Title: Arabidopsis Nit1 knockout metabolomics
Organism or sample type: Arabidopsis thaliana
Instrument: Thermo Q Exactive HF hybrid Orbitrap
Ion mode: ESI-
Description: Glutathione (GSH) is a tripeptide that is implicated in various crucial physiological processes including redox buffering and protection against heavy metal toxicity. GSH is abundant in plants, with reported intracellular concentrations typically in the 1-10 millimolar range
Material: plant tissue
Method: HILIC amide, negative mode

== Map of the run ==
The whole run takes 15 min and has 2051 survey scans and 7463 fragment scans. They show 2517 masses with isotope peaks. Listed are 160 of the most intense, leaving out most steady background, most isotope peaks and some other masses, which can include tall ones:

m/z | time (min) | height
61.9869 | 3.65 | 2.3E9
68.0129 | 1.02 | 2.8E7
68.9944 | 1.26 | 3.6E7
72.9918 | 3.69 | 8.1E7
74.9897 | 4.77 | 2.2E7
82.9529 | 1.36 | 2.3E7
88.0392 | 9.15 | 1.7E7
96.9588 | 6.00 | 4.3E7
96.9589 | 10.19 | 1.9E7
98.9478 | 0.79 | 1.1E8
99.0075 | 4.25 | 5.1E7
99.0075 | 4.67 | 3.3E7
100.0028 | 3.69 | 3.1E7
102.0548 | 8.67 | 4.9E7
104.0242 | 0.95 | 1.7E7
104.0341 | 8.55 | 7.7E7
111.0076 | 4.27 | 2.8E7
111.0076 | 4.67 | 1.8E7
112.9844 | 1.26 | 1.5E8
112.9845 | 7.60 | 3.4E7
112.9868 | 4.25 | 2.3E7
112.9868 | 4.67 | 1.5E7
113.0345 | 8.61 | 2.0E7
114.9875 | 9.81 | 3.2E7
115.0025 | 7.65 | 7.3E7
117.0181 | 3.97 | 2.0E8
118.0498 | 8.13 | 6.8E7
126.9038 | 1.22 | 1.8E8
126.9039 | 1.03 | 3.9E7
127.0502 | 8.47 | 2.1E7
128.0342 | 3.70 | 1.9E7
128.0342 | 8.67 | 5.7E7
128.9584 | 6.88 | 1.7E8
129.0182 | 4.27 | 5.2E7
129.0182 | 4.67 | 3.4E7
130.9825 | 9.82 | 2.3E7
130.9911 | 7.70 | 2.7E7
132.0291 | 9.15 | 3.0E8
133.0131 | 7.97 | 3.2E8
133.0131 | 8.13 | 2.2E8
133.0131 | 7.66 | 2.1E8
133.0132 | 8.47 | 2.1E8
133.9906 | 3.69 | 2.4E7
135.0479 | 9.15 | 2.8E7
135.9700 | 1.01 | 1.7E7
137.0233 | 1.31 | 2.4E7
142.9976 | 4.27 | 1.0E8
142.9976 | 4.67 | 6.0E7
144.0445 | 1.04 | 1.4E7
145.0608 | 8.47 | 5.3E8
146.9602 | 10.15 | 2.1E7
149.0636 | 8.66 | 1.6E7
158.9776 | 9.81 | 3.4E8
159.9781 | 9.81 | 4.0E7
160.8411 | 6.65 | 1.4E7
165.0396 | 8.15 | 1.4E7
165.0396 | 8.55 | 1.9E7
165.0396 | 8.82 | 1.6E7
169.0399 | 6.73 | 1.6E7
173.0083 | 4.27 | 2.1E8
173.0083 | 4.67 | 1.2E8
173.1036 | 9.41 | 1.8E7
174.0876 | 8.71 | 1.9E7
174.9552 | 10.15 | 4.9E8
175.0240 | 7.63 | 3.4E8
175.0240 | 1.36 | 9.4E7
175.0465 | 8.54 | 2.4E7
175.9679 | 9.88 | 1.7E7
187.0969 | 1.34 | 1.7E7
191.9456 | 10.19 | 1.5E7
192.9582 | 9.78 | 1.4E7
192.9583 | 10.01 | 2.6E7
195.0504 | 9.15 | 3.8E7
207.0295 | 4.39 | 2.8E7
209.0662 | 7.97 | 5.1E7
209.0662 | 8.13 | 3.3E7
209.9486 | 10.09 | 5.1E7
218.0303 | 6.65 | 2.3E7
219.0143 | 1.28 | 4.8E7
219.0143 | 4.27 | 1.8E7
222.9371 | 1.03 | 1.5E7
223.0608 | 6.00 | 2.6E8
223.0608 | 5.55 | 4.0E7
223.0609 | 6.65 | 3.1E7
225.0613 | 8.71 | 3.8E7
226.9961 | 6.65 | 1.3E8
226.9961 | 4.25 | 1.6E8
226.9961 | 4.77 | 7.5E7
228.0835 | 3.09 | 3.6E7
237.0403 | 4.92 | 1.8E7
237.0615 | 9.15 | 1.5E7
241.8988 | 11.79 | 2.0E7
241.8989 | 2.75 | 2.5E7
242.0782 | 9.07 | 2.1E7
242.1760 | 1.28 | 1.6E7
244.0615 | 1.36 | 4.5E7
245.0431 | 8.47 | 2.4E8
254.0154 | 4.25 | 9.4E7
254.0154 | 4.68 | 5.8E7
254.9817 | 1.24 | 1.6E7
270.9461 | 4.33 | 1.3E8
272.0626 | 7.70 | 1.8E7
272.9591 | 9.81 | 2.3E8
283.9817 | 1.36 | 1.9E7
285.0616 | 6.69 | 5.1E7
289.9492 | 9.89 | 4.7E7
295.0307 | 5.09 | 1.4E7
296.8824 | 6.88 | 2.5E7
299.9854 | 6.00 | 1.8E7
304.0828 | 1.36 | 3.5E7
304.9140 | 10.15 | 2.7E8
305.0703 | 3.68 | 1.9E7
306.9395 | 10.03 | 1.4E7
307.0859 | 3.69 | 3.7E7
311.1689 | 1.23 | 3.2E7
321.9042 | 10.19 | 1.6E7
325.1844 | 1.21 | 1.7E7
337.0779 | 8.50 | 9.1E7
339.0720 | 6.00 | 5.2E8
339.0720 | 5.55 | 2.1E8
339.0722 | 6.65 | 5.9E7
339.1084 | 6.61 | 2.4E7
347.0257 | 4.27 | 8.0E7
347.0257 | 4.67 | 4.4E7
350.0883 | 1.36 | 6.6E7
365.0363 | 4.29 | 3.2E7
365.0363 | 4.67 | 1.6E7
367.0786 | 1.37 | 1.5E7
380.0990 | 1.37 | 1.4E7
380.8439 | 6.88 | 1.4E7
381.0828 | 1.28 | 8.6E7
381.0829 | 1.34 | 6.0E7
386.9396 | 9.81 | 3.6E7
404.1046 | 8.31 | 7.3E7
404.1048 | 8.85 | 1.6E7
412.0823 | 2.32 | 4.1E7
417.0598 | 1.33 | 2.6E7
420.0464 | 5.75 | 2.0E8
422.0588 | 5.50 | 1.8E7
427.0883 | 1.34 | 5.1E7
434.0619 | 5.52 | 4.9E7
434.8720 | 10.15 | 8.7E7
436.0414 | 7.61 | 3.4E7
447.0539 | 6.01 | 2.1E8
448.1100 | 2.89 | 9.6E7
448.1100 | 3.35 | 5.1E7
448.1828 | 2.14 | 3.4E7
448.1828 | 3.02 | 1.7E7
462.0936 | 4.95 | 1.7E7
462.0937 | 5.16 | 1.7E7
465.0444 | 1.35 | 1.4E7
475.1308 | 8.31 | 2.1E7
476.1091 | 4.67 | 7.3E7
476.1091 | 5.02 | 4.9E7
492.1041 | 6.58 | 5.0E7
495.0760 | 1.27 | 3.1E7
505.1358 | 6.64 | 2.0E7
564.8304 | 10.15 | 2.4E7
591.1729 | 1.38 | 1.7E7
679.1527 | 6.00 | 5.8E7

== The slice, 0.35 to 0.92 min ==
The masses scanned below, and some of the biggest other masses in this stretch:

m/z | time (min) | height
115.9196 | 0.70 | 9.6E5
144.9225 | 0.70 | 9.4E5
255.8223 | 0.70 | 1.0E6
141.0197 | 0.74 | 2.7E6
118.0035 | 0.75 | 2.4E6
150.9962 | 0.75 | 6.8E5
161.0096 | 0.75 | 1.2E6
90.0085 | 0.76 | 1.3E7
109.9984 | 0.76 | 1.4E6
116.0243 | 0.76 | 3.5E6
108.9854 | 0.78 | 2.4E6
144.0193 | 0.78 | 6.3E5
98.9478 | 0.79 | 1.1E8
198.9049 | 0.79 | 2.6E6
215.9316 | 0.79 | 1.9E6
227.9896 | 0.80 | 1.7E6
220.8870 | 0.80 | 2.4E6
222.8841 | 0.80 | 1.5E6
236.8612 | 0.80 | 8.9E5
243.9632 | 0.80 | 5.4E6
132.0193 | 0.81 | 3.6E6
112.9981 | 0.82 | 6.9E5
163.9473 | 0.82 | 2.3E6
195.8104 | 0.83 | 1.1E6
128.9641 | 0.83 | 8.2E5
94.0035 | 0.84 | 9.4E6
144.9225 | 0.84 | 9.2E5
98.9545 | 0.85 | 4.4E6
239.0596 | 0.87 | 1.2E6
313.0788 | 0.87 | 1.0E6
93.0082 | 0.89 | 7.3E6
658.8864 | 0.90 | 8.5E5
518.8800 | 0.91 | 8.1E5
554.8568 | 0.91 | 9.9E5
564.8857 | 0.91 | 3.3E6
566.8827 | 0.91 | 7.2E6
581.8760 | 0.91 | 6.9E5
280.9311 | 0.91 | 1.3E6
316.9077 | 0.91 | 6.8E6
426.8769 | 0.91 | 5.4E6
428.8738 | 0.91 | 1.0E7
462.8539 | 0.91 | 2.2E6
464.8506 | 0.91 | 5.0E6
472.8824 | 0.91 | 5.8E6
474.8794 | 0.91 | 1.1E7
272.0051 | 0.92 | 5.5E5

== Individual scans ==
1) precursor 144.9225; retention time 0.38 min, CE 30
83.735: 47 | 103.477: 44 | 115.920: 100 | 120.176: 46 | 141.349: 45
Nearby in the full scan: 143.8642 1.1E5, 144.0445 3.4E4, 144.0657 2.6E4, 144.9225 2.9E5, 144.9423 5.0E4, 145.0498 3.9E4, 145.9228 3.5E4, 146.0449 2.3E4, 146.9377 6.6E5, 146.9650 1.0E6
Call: Reads as inorganic or metal-containing ion. A better scan would help confirm this. Estimated probability 0.69.

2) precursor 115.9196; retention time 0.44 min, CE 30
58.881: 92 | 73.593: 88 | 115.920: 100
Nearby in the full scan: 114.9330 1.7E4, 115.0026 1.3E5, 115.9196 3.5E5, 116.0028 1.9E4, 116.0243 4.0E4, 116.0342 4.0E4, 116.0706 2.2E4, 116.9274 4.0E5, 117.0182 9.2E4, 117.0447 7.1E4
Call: Reads as inorganic or metal-containing ion. A better scan would help confirm this. Estimated probability 0.76.

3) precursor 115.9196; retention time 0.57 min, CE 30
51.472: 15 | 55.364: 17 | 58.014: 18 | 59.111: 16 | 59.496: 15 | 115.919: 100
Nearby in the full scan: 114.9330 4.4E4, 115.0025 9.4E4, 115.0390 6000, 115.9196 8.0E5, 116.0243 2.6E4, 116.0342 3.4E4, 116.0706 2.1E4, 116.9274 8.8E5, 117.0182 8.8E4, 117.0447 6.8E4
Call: Reads as inorganic or metal-containing ion. A better scan would help confirm this. Estimated probability 0.77.

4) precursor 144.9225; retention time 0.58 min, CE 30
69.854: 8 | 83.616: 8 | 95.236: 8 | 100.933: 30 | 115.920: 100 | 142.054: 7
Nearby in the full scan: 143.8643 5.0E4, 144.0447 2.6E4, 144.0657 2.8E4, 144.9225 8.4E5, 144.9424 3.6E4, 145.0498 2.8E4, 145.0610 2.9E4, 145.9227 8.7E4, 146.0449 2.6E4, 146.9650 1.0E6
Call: Reads as inorganic or metal-containing ion. A better scan would help confirm this. Estimated probability 0.76.

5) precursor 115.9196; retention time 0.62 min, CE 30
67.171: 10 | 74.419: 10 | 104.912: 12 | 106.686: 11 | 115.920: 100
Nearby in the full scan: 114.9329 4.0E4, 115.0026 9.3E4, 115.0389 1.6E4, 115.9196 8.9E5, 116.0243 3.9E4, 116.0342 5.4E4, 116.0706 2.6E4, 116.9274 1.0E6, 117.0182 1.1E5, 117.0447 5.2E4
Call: Reads as inorganic or metal-containing ion. A better scan would help confirm this. Estimated probability 0.76.

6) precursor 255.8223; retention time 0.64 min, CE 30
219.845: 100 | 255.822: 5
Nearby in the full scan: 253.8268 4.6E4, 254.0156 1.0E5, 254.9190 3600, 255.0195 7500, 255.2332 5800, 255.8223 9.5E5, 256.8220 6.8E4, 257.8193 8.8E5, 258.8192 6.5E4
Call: Reads as inorganic or metal-containing ion. A better scan would help confirm this. Estimated probability 0.78.

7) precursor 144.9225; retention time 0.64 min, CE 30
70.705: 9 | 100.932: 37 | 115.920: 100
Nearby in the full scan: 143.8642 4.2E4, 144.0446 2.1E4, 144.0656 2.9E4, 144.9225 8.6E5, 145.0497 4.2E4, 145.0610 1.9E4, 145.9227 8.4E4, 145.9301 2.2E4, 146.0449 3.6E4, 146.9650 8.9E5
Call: Reads as inorganic or metal-containing ion. Estimated probability 0.80.

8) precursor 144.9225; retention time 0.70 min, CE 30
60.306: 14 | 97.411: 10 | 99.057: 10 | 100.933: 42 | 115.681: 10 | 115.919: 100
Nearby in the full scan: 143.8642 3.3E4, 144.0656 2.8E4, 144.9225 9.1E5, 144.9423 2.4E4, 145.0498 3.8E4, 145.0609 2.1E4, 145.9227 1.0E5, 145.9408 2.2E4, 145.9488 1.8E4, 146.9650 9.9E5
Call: Reads as inorganic or metal-containing ion. A better scan would help confirm this. Estimated probability 0.70.

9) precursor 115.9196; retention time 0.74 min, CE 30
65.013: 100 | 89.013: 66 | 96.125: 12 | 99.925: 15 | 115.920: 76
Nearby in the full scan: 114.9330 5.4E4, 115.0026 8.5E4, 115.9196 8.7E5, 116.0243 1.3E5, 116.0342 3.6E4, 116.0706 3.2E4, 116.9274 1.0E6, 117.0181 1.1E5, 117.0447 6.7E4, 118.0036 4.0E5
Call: Reads as inorganic or metal-containing ion. A better scan would help confirm this. Estimated probability 0.69.

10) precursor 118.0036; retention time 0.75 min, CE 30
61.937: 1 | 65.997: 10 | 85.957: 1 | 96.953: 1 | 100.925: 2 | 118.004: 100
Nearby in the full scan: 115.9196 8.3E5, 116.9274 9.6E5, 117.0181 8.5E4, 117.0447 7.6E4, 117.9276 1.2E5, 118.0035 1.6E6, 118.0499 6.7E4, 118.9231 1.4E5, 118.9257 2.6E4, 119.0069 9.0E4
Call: Reads as inorganic or metal-containing ion. Estimated probability 0.65.

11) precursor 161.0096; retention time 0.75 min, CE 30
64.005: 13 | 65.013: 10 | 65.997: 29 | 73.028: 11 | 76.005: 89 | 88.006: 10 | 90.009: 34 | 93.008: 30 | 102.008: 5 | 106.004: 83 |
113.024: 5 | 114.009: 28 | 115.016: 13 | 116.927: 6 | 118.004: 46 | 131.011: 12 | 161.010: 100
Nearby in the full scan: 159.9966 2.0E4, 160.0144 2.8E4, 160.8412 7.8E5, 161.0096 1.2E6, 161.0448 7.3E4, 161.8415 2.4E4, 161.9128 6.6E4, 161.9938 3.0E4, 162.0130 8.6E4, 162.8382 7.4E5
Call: Neutral losses: HNCO to 118.004. Small ions: 113.024 C5H5O3-, 73.028 C3H5O2-. No formula scored well. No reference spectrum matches.

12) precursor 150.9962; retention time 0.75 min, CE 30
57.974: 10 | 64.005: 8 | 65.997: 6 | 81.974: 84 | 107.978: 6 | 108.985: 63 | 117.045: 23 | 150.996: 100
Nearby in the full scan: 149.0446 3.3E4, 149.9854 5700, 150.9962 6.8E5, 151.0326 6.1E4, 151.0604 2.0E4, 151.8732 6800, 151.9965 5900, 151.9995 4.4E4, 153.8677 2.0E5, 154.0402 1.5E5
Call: Reads as inorganic or metal-containing ion. Estimated probability 0.80.

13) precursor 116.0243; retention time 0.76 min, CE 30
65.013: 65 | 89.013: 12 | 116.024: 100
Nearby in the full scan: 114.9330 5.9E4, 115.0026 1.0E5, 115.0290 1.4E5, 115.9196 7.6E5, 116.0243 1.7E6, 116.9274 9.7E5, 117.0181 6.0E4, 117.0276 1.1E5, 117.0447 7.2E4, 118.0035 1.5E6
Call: Neutral losses: HCN to 89.013. Tentative composition C6H2N3-. Possibly formed in the source.

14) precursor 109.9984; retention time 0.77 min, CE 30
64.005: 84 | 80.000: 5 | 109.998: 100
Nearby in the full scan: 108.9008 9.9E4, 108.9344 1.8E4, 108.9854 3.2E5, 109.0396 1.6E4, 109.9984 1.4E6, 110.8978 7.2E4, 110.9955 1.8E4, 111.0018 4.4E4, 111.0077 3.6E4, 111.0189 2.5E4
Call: C3N3O2-; most likely C3HN3O2 as [M-H]-. No structure assigned.

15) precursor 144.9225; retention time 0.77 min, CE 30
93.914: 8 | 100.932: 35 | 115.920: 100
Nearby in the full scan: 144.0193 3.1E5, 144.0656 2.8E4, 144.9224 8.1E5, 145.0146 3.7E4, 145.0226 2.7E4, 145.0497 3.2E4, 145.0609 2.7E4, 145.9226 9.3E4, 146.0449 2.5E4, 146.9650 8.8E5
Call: Reads as inorganic or metal-containing ion. A better scan would help confirm this. Estimated probability 0.70.

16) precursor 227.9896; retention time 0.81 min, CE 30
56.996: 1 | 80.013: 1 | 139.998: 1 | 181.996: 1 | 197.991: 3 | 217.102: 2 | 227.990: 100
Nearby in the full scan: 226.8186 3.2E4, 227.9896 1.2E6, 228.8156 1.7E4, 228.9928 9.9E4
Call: C6H2N3O7-; most likely C6H3N3O7 as [M-H]-. No structure assigned.

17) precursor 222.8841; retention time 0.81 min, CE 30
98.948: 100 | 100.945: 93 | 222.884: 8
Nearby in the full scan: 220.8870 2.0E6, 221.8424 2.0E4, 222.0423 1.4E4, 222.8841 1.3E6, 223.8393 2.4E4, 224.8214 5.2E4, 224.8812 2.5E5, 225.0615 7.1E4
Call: Reads as inorganic or metal-containing ion. A better scan would help confirm this. Estimated probability 0.78.

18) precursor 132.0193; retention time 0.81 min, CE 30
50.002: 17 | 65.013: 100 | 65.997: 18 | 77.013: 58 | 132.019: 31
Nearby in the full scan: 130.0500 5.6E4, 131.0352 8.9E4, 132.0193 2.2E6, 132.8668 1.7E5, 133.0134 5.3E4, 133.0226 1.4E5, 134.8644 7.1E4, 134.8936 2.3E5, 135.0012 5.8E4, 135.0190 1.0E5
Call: C6H2N3O-; most likely C6H3N3O as [M-H]-. No structure assigned. Estimated probability 0.83.
Possible structures for C6H3N3O [M-H]- (probability): 2-oxopropane-1,1,3-tricarbonitrile, N#CCC(=O)C(C#N)C#N 0.10; 2-(iminomethylidene)-3-oxopentanedinitrile, N#CCC(=O)C(=C=N)C#N 0.05; imidazo[4,5-c]pyridin-4-one, O=C1N=CC=C2N=CN=C12 0.05; not listed 0.80

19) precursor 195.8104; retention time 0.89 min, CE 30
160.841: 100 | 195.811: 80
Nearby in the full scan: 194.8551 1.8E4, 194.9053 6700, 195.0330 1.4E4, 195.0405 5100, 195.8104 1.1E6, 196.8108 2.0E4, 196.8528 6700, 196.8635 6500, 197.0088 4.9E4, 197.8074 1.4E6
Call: Reads as inorganic or metal-containing ion. A better scan would help confirm this. Estimated probability 0.78.

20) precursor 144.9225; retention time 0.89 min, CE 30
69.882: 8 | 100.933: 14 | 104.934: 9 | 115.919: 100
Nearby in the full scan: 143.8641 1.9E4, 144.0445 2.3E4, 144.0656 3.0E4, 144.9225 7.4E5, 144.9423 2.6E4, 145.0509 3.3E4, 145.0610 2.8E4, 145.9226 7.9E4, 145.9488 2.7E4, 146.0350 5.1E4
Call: Reads as inorganic or metal-containing ion. Estimated probability 0.65.

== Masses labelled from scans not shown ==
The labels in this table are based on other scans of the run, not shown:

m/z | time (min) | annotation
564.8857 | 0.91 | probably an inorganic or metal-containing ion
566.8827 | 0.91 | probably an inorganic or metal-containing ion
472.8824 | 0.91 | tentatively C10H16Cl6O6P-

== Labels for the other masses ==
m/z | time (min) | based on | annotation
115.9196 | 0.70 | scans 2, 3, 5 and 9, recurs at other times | probably an inorganic or metal-containing ion (perhaps background, or a peak's tail)
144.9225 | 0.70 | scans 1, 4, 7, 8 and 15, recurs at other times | probably an inorganic or metal-containing ion (perhaps background, or a peak's tail)
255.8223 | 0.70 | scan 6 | probably an inorganic or metal-containing ion
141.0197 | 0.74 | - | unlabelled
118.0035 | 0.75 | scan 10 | probably an inorganic or metal-containing ion
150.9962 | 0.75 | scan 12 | probably an inorganic or metal-containing ion
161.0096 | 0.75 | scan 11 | unlabelled
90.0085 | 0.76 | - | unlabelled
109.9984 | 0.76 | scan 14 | probably C3HN3O2 [M-H]-
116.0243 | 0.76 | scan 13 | tentatively C6H2N3-
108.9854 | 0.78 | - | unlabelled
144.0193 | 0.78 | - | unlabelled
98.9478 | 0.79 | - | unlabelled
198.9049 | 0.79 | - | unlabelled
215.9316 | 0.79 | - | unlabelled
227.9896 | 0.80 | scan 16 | probably C6H3N3O7 [M-H]-
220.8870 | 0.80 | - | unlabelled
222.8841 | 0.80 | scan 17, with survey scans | probably an isotope peak of 220.8870
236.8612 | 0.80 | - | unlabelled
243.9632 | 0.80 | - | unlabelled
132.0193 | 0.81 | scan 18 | probably C6H3N3O [M-H]-
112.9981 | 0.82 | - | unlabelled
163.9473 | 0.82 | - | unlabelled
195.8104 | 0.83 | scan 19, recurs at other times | probably an inorganic or metal-containing ion (perhaps background, or a peak's tail)
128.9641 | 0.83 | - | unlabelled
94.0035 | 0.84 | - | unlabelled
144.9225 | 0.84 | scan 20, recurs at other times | probably an inorganic or metal-containing ion (perhaps background, or a peak's tail)
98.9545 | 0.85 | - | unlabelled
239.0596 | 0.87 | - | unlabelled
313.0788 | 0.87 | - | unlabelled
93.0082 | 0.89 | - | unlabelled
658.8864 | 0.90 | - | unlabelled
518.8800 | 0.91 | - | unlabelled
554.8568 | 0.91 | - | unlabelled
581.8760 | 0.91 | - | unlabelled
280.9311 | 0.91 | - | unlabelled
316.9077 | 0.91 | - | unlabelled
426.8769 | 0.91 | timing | probably [M-H]- of the molecule that gives 472.8824 (tentatively C9H15Cl6O4P)
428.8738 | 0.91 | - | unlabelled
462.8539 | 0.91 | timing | probably [M+Cl]- of the molecule that gives 472.8824 (tentatively C9H15Cl6O4P)
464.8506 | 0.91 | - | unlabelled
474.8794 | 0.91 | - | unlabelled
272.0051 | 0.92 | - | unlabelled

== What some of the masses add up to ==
- At 0.91 min, 3 masses probably come from one molecule, C9H15Cl6O4P: 472.8824 [M+HCOO]-, 426.8769 [M-H]- and 462.8539 [M+Cl]-.